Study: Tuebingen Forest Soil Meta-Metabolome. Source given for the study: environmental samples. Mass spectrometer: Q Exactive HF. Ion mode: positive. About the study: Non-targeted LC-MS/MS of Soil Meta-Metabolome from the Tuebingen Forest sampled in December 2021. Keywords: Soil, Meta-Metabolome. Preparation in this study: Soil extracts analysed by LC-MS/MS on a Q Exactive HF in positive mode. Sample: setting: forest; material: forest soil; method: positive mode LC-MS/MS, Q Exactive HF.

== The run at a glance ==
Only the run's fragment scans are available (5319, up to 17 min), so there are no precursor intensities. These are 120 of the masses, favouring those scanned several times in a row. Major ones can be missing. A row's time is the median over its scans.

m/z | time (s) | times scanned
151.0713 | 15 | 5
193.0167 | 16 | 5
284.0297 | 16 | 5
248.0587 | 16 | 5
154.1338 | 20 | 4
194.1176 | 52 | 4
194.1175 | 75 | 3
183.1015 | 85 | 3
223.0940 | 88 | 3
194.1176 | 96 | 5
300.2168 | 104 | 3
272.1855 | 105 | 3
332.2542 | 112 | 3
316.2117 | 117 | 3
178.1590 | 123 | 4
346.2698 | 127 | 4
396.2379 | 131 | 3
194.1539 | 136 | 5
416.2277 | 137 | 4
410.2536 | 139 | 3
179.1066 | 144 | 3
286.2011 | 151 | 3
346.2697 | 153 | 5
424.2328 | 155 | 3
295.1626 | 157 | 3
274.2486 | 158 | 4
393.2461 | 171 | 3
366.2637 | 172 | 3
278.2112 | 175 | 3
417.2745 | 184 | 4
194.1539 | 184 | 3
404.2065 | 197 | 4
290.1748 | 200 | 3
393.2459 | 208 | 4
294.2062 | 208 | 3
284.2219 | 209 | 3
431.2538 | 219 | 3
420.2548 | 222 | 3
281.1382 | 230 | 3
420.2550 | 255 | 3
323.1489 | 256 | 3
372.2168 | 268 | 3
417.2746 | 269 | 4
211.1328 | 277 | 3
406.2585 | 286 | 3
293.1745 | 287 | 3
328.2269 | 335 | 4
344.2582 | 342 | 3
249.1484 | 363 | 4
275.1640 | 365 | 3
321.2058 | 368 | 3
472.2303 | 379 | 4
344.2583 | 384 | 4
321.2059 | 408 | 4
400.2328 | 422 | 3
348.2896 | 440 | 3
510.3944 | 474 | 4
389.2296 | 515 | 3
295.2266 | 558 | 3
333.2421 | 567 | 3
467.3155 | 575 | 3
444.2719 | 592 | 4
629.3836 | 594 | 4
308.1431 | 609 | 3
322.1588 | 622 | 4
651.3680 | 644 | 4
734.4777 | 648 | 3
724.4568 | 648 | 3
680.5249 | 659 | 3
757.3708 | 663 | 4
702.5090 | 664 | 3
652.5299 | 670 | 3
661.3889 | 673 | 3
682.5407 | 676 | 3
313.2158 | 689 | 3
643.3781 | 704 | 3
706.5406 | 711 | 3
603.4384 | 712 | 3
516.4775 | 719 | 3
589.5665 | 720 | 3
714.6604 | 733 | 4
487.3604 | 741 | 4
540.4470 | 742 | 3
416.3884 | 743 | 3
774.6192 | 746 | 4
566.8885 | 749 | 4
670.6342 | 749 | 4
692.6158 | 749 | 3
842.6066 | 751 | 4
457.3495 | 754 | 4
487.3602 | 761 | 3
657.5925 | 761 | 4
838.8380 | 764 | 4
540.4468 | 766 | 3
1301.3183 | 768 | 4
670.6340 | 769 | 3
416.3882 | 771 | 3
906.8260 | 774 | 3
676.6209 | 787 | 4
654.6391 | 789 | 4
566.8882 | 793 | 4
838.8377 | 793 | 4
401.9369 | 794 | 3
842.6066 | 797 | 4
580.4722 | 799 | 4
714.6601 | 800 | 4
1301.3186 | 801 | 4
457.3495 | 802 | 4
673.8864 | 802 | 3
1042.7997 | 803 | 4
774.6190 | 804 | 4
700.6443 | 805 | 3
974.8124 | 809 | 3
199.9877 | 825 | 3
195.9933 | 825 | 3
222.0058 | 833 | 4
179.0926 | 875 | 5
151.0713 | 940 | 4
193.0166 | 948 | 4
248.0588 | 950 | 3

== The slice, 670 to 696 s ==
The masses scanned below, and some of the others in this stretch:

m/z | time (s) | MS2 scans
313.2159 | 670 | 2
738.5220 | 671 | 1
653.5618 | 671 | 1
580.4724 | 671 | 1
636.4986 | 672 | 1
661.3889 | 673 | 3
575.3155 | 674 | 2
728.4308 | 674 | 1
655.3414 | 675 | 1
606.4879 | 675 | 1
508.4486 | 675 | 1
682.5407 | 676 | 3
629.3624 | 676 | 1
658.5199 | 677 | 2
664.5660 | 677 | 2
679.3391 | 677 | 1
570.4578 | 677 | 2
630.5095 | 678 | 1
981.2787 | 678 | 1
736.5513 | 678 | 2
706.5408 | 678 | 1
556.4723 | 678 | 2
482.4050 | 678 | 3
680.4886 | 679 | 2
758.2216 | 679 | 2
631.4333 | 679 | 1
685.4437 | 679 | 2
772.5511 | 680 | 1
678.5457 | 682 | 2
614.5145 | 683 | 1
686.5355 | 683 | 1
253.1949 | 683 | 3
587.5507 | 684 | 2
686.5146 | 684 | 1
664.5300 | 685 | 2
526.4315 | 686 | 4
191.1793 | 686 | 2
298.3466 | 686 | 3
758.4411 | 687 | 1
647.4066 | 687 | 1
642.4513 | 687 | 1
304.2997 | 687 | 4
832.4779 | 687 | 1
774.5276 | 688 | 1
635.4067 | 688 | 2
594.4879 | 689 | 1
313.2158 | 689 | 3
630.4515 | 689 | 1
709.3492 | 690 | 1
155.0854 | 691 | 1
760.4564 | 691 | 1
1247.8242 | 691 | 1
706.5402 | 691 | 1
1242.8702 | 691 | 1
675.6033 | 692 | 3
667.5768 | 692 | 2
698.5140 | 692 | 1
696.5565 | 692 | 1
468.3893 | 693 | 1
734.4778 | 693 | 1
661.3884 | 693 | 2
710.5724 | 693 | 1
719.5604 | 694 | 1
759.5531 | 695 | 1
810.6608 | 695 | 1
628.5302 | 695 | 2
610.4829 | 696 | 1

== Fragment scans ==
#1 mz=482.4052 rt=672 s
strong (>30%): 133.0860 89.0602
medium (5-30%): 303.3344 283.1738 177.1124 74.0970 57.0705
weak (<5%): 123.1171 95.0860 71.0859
The ion is C25H56NO7+. Confidence 0.95. Likely class: Organooxygen compounds.
Peak formulas, by exact mass: m/z 57.0705 C4H9+

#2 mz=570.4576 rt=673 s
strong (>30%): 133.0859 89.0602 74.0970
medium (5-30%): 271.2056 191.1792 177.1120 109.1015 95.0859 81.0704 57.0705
Ion formula probably C29H64NO9+. Confidence 0.82. Likely class: Organooxygen compounds. A better scan would help confirm this.
Peak formulas, by exact mass: m/z 271.2056 C19H27O+ | m/z 191.1792 C14H23+ | m/z 177.1120 C8H17O4+ | m/z 109.1015 C8H13+ | m/z 95.0859 C7H11+ | m/z 89.0602 C4H9O2+ | m/z 81.0704 C6H9+ | m/z 57.0705 C4H9+

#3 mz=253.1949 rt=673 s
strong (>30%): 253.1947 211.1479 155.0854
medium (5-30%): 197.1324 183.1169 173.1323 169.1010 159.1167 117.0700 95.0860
The ion is C19H25+. Confidence 1.00.
Peak formulas, by exact mass: m/z 253.1947 C19H25+ (precursor) | m/z 211.1479 C16H19+ | m/z 197.1324 C15H17+ | m/z 183.1169 C14H15+ | m/z 169.1010 C13H13+ | m/z 155.0854 C12H11+ | m/z 117.0700 C9H9+ | m/z 95.0860 C7H11+

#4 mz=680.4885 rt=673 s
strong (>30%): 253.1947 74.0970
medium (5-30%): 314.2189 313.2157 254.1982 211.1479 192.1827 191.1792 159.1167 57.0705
Ion formula probably C42H66NO6+. This ion alone may not settle the call. Confidence 0.65.
Peak formulas, by exact mass: m/z 253.1947 C19H25+ | m/z 211.1479 C16H19+ | m/z 191.1792 C14H23+ | m/z 74.0970 C4H12N+ | m/z 57.0705 C4H9+

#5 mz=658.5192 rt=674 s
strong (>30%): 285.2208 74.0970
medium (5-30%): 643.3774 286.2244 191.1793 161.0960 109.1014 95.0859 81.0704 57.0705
Low-mass fragments fit 161.0960 C11H13O+, 109.1014 C8H13+, 95.0859 C7H11+, 81.0704 C6H9+, 74.0970 C4H12N+. Formula: undetermined. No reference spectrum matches.

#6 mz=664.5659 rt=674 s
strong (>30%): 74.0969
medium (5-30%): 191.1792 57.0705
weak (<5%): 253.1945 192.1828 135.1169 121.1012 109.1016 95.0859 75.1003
Candidate ion formulas, none certain: C44H74NO3+ 0.75. Under C44H74NO3+: assigned ions: 191.1792 C14H23+, 95.0859 C7H11+, 57.0705 C4H9+. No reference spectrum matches.

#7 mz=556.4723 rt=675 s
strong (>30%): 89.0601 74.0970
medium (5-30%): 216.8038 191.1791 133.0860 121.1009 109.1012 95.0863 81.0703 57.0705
Low-mass fragments fit 109.1012 C8H13+, 89.0601 C4H9O2+, 81.0703 C6H9+, 74.0970 C4H12N+. Often a marker: 89.0601 (polyethylene glycol unit); isomers are possible. Formula: undetermined. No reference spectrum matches.

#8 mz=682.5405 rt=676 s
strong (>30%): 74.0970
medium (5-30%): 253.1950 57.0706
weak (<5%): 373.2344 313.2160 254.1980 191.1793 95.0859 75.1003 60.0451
Candidate ion formulas, none certain: C43H72NO5+ 0.86. Under C43H72NO5+: assigned product ions: 253.1950 C19H25+, 57.0706 C4H9+. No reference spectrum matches.

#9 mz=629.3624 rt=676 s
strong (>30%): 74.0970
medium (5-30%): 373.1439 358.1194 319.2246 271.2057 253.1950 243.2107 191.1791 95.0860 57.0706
Low-mass fragments fit 95.0860 C7H11+. Formula: undetermined. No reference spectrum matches.

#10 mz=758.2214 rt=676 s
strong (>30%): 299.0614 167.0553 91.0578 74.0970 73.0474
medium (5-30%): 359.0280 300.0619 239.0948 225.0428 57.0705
Likely siloxane background ion. Confidence 0.95.

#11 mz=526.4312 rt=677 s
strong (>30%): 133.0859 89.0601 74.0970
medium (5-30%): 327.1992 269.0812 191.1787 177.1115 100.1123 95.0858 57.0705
Ion formula probably C27H60NO8+. Confidence 0.62. Likely class: Organooxygen compounds.
Peak formulas, by exact mass: m/z 95.0858 C7H11+ | m/z 57.0705 C4H9+

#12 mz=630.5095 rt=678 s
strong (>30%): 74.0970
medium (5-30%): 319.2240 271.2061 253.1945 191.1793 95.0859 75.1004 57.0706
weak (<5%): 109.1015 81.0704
The ion is C39H68NO5+. Confidence 0.99.
Peak formulas, by exact mass: m/z 271.2061 C19H27O+ | m/z 191.1793 C14H23+ | m/z 109.1015 C8H13+ | m/z 95.0859 C7H11+ | m/z 81.0704 C6H9+ | m/z 57.0706 C4H9+

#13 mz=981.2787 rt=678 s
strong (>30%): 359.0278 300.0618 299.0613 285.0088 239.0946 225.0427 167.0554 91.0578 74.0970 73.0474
Low-mass fragments fit 74.0970 C4H12N+. Formula: undetermined. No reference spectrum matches.

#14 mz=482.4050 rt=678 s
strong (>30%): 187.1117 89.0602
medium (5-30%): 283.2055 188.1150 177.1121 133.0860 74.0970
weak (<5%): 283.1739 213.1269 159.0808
Ion C25H56NO7+, likely [M+NH4]+ of C25H52O7; structure open. Confidence 0.87. Likely class: Organooxygen compounds. A better scan would help confirm this.
Peak formulas, by exact mass: m/z 187.1117 C13H15O+ | m/z 159.0808 C11H11O+
Candidates for C25H52O7 [M+NH4]+, with the chance of each: CCCCCCCCCCCCCOCCOCCOCCOCCOCCOCCO: 17% | CCCCCCCCCCCC(C)OCCOCCOCCOCCOCCOCCO (in silico): 10% | CC(C)CCCCCCCCCCOCCOCCOCCOCCOCCOCCO: 3% | none of these: 70%

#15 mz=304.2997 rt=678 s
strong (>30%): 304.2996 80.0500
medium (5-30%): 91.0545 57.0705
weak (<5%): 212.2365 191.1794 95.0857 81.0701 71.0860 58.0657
Tentatively Benzododecinium, CCCCCCCCCCCC[N+](C)(C)Cc1ccccc1 or a related isomer (C21H38N, [M]+). Confidence 0.66.
Peak formulas, by exact mass: m/z 304.2996 C21H38N+ (precursor) | m/z 191.1794 C14H23+ | m/z 95.0857 C7H11+ | m/z 91.0545 C7H7+ | m/z 81.0701 C6H9+ | m/z 80.0500 C5H6N+ | m/z 71.0860 C5H11+ | m/z 58.0657 C3H8N+ | m/z 57.0705 C4H9+

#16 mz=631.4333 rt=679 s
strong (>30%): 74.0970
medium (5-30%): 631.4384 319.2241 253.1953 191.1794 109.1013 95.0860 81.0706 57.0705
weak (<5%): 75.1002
The ion is C34H64O8P+. A better scan would help confirm this. Some main peaks are unassigned, so the spectrum may be mixed.

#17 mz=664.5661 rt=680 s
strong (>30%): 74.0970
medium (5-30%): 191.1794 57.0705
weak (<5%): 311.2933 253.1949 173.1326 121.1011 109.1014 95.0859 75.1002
Candidate ion formulas, none certain: C44H74NO3+ 0.80. Under C44H74NO3+: peaks explained: 253.1949 C19H25+, 191.1794 C14H23+, 57.0705 C4H9+. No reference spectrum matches.

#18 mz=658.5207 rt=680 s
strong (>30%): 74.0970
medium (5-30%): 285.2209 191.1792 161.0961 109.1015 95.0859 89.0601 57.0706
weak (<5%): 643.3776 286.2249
Low-mass fragments fit 109.1015 C8H13+, 95.0859 C7H11+, 89.0601 C4H9O2+, 74.0970 C4H12N+. Candidate ion formulas, none certain: C44H68NO3+ 0.21. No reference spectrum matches.

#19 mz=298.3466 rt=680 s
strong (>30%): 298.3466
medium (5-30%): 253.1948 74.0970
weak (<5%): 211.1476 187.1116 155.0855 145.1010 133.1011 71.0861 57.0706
The ion is C20H44N+.

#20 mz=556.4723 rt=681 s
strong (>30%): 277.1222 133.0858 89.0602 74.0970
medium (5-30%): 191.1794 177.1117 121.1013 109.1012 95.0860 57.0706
Low-mass fragments fit 109.1012 C8H13+, 95.0860 C7H11+, 89.0602 C4H9O2+, 74.0970 C4H12N+. Often a marker: 89.0602 (polyethylene glycol unit); isomers are possible. Formula: undetermined. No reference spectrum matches.

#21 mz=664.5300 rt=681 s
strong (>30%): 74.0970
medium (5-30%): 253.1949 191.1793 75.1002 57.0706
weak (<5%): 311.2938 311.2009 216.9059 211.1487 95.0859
Candidate ion formulas, none certain: C43H70NO4+ 0.73. Under C43H70NO4+: fragments: 311.2009 C21H27O2+, 253.1949 C19H25+, 191.1793 C14H23+, 74.0970 C4H12N+, 57.0706 C4H9+. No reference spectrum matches.

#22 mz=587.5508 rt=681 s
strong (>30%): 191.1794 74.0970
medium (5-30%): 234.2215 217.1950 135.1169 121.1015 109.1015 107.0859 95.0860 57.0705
Low-mass fragments fit 109.1015 C8H13+, 107.0859 C8H11+, 95.0860 C7H11+. Formula: undetermined. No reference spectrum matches.

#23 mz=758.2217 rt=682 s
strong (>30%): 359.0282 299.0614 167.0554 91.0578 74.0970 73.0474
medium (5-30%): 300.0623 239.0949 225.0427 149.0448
Likely siloxane background ion. Confidence 0.95.

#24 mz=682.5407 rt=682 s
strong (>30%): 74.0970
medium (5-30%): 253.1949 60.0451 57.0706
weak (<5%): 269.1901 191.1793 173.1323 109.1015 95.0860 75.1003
Candidate ion formulas, none certain: C43H72NO5+ 0.71. Under C43H72NO5+: assigned ions: 253.1949 C19H25+, 57.0706 C4H9+. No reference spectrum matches.

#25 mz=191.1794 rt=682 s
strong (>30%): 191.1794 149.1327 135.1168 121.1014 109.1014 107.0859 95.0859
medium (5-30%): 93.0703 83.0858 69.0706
The ion is C14H23+. Confidence 1.00.
Peak formulas, by exact mass: m/z 191.1794 C14H23+ (precursor) | m/z 149.1327 C11H17+ | m/z 109.1014 C8H13+ | m/z 107.0859 C8H11+ | m/z 95.0859 C7H11+ | m/z 93.0703 C7H9+ | m/z 83.0858 C6H11+ | m/z 69.0706 C5H9+

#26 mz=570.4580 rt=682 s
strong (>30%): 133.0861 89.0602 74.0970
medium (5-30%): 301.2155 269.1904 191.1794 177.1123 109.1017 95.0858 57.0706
Ion formula probably C29H64NO9+. Confidence 0.81. Likely class: Organooxygen compounds. A better scan would help confirm this.
Peak formulas, by exact mass: m/z 269.1904 C19H25O+ | m/z 191.1794 C14H23+ | m/z 177.1123 C8H17O4+ | m/z 109.1017 C8H13+ | m/z 95.0858 C7H11+ | m/z 89.0602 C4H9O2+ | m/z 57.0706 C4H9+

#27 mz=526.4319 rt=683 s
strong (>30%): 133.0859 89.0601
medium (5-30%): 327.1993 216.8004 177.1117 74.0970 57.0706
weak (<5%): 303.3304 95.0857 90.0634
Ion formula probably C27H60NO8+. Confidence 0.62. Likely class: Organooxygen compounds.
Peak formulas, by exact mass: m/z 95.0857 C7H11+ | m/z 57.0706 C4H9+

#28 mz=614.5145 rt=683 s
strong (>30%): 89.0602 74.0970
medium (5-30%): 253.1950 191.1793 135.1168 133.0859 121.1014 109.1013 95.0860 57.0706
The ion is C39H68NO4+. Confidence 0.99.
Peak formulas, by exact mass: m/z 253.1950 C19H25+ | m/z 191.1793 C14H23+ | m/z 109.1013 C8H13+ | m/z 95.0860 C7H11+ | m/z 57.0706 C4H9+

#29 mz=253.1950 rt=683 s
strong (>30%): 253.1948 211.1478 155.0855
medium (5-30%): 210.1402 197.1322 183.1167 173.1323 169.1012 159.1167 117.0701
The ion is C19H25+. Confidence 1.00.
Peak formulas, by exact mass: m/z 253.1948 C19H25+ (precursor) | m/z 211.1478 C16H19+ | m/z 210.1402 C16H18+• | m/z 197.1322 C15H17+ | m/z 183.1167 C14H15+ | m/z 169.1012 C13H13+ | m/z 155.0855 C12H11+ | m/z 117.0701 C9H9+

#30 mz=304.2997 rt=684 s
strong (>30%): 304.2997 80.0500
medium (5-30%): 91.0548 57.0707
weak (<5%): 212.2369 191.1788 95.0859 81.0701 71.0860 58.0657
Tentatively Benzododecinium, CCCCCCCCCCCC[N+](C)(C)Cc1ccccc1 or a related isomer (C21H38N, [M]+). Confidence 0.67.
Peak formulas, by exact mass: m/z 304.2997 C21H38N+ (precursor) | m/z 212.2369 C14H30N+ | m/z 191.1788 C14H23+ | m/z 95.0859 C7H11+ | m/z 91.0548 C7H7+ | m/z 81.0701 C6H9+ | m/z 80.0500 C5H6N+ | m/z 71.0860 C5H11+ | m/z 58.0657 C3H8N+ | m/z 57.0707 C4H9+

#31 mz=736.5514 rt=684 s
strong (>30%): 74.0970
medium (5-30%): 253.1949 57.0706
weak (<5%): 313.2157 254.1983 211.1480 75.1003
Ion formula probably C37H79NNaO11+. This ion alone may not settle the call. Confidence 0.51.
Peak formulas, by exact mass: m/z 313.2157 C21H29O2+ | m/z 253.1949 C19H25+ | m/z 74.0970 C4H12N+ | m/z 57.0706 C4H9+

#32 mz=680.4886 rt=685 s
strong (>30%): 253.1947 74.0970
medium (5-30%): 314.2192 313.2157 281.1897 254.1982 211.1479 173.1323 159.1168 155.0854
Low-mass fragments fit 155.0854 C12H11+, 74.0970 C4H12N+. Formula: undetermined. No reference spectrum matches.

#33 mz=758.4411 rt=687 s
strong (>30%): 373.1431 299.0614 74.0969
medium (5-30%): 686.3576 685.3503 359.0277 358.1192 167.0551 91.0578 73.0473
Low-mass fragments fit 74.0969 C4H12N+. Formula: undetermined. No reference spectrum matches.

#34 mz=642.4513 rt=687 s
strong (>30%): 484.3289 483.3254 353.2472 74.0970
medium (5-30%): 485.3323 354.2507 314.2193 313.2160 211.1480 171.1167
Low-mass fragments fit 171.1167 C13H15+, 74.0970 C4H12N+. Formula: undetermined. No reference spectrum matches.

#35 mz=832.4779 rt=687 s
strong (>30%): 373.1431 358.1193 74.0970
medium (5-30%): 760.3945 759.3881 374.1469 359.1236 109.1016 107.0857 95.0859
Low-mass fragments fit 109.1016 C8H13+, 107.0857 C8H11+, 95.0859 C7H11+, 74.0970 C4H12N+. Formula: undetermined. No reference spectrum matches.

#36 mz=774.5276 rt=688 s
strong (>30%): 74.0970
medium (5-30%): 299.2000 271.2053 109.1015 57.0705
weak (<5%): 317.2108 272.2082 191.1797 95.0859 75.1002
Low-mass fragments fit 109.1015 C8H13+, 74.0970 C4H12N+. Formula: undetermined. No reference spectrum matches.

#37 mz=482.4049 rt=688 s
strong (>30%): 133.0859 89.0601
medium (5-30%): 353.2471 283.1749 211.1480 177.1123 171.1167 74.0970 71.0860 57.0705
Ion C25H56NO7+, likely [M+NH4]+ of C25H52O7; structure open. Confidence 0.90. Likely class: Organooxygen compounds.
Peak formulas, by exact mass: m/z 283.1749 C12H27O7+ | m/z 211.1480 C16H19+ | m/z 171.1167 C13H15+ | m/z 71.0860 C5H11+ | m/z 57.0705 C4H9+
Candidates for C25H52O7 [M+NH4]+, with the chance of each: CCCCCCCCCCCCCOCCOCCOCCOCCOCCOCCO: 21% | CCCCCCCCCCCC(C)OCCOCCOCCOCCOCCOCCO (in silico): 12% | CC(C)CCCCCCCCCCOCCOCCOCCOCCOCCOCCO: 3% | none of these: 64%

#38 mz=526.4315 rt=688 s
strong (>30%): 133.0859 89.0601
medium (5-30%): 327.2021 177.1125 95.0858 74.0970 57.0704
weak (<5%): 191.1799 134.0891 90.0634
Ion formula probably C27H60NO8+. Confidence 0.62. Likely class: Organooxygen compounds.
Peak formulas, by exact mass: m/z 327.2021 C14H31O8+ | m/z 191.1799 C14H23+ | m/z 95.0858 C7H11+ | m/z 57.0704 C4H9+

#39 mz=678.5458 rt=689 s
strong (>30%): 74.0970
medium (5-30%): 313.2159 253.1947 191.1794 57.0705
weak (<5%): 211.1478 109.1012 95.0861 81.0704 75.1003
Candidate ion formulas, none certain: C44H72NO4+ 0.82. Under C44H72NO4+: assigned product ions: 313.2159 C21H29O2+, 253.1947 C19H25+, 191.1794 C14H23+, 74.0970 C4H12N+, 57.0705 C4H9+. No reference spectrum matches.

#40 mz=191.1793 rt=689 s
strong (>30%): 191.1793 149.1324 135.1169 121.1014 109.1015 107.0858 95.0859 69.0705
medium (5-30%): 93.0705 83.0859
The ion is C14H23+. Confidence 1.00.
Peak formulas, by exact mass: m/z 191.1793 C14H23+ (precursor) | m/z 149.1324 C11H17+ | m/z 109.1015 C8H13+ | m/z 107.0858 C8H11+ | m/z 95.0859 C7H11+ | m/z 93.0705 C7H9+ | m/z 83.0859 C6H11+ | m/z 69.0705 C5H9+

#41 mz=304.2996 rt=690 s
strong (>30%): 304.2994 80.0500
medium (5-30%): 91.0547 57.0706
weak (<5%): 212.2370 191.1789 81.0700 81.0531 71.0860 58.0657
Tentatively Benzododecinium, CCCCCCCCCCCC[N+](C)(C)Cc1ccccc1 or a related isomer (C21H38N, [M]+). Confidence 0.68.
Peak formulas, by exact mass: m/z 304.2994 C21H38N+ (precursor) | m/z 212.2370 C14H30N+ | m/z 191.1789 C14H23+ | m/z 91.0547 C7H7+ | m/z 81.0700 C6H9+ | m/z 80.0500 C5H6N+ | m/z 71.0860 C5H11+ | m/z 58.0657 C3H8N+ | m/z 57.0706 C4H9+

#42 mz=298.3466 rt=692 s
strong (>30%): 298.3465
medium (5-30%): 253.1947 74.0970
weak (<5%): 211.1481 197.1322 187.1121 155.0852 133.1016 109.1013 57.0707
The ion is C20H44N+.

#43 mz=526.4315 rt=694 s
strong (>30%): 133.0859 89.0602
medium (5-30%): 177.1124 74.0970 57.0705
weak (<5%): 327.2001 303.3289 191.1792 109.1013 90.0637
Ion formula probably C27H60NO8+. Confidence 0.62. Likely class: Organooxygen compounds.
Peak formulas, by exact mass: m/z 57.0705 C4H9+

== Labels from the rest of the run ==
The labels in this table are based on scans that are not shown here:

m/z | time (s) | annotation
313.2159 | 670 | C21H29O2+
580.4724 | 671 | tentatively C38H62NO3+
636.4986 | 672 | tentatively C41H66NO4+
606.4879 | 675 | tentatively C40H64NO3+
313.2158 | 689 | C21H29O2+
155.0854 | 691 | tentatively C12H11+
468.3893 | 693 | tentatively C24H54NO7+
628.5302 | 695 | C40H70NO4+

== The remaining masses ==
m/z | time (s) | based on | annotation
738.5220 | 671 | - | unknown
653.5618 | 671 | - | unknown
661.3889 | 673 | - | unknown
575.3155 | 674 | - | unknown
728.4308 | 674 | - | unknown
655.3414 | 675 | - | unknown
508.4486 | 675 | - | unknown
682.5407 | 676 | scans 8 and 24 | unknown
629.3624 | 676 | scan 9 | unknown
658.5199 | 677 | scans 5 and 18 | unknown
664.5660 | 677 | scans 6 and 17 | unknown
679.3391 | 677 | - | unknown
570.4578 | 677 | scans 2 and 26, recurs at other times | tentatively C29H64NO9+ (perhaps background, or a peak's tail)
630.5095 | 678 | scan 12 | C39H68NO5+
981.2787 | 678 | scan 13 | unknown
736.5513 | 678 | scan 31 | tentatively C37H79NNaO11+
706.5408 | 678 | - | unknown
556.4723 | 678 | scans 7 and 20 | unknown
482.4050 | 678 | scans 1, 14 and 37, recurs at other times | probably C25H52O7 [M+NH4]+ (perhaps background, or a peak's tail)
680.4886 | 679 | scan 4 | tentatively C42H66NO6+
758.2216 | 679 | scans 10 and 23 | probably a siloxane background ion
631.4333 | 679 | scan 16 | probably C34H64O8P+ (the spectrum may be mixed)
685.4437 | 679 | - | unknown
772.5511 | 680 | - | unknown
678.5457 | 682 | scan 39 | unknown
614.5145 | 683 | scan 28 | C39H68NO4+
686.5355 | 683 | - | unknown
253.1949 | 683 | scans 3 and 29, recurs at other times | C19H25+ (perhaps background, or a peak's tail)
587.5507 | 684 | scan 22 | unknown
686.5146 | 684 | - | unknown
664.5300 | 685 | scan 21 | unknown
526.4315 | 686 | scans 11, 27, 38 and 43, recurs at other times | tentatively C27H60NO8+ (perhaps background, or a peak's tail)
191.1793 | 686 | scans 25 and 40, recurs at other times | C14H23+ (perhaps background, or a peak's tail)
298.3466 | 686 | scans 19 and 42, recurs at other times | probably C20H44N+ (perhaps background, or a peak's tail)
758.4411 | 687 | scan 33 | unknown
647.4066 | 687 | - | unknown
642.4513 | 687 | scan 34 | unknown
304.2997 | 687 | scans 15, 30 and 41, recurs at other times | tentatively Benzododecinium or an isomer, C21H38N [M]+, usually a lab contaminant (perhaps background, or a peak's tail)
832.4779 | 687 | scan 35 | unknown
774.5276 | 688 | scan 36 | unknown
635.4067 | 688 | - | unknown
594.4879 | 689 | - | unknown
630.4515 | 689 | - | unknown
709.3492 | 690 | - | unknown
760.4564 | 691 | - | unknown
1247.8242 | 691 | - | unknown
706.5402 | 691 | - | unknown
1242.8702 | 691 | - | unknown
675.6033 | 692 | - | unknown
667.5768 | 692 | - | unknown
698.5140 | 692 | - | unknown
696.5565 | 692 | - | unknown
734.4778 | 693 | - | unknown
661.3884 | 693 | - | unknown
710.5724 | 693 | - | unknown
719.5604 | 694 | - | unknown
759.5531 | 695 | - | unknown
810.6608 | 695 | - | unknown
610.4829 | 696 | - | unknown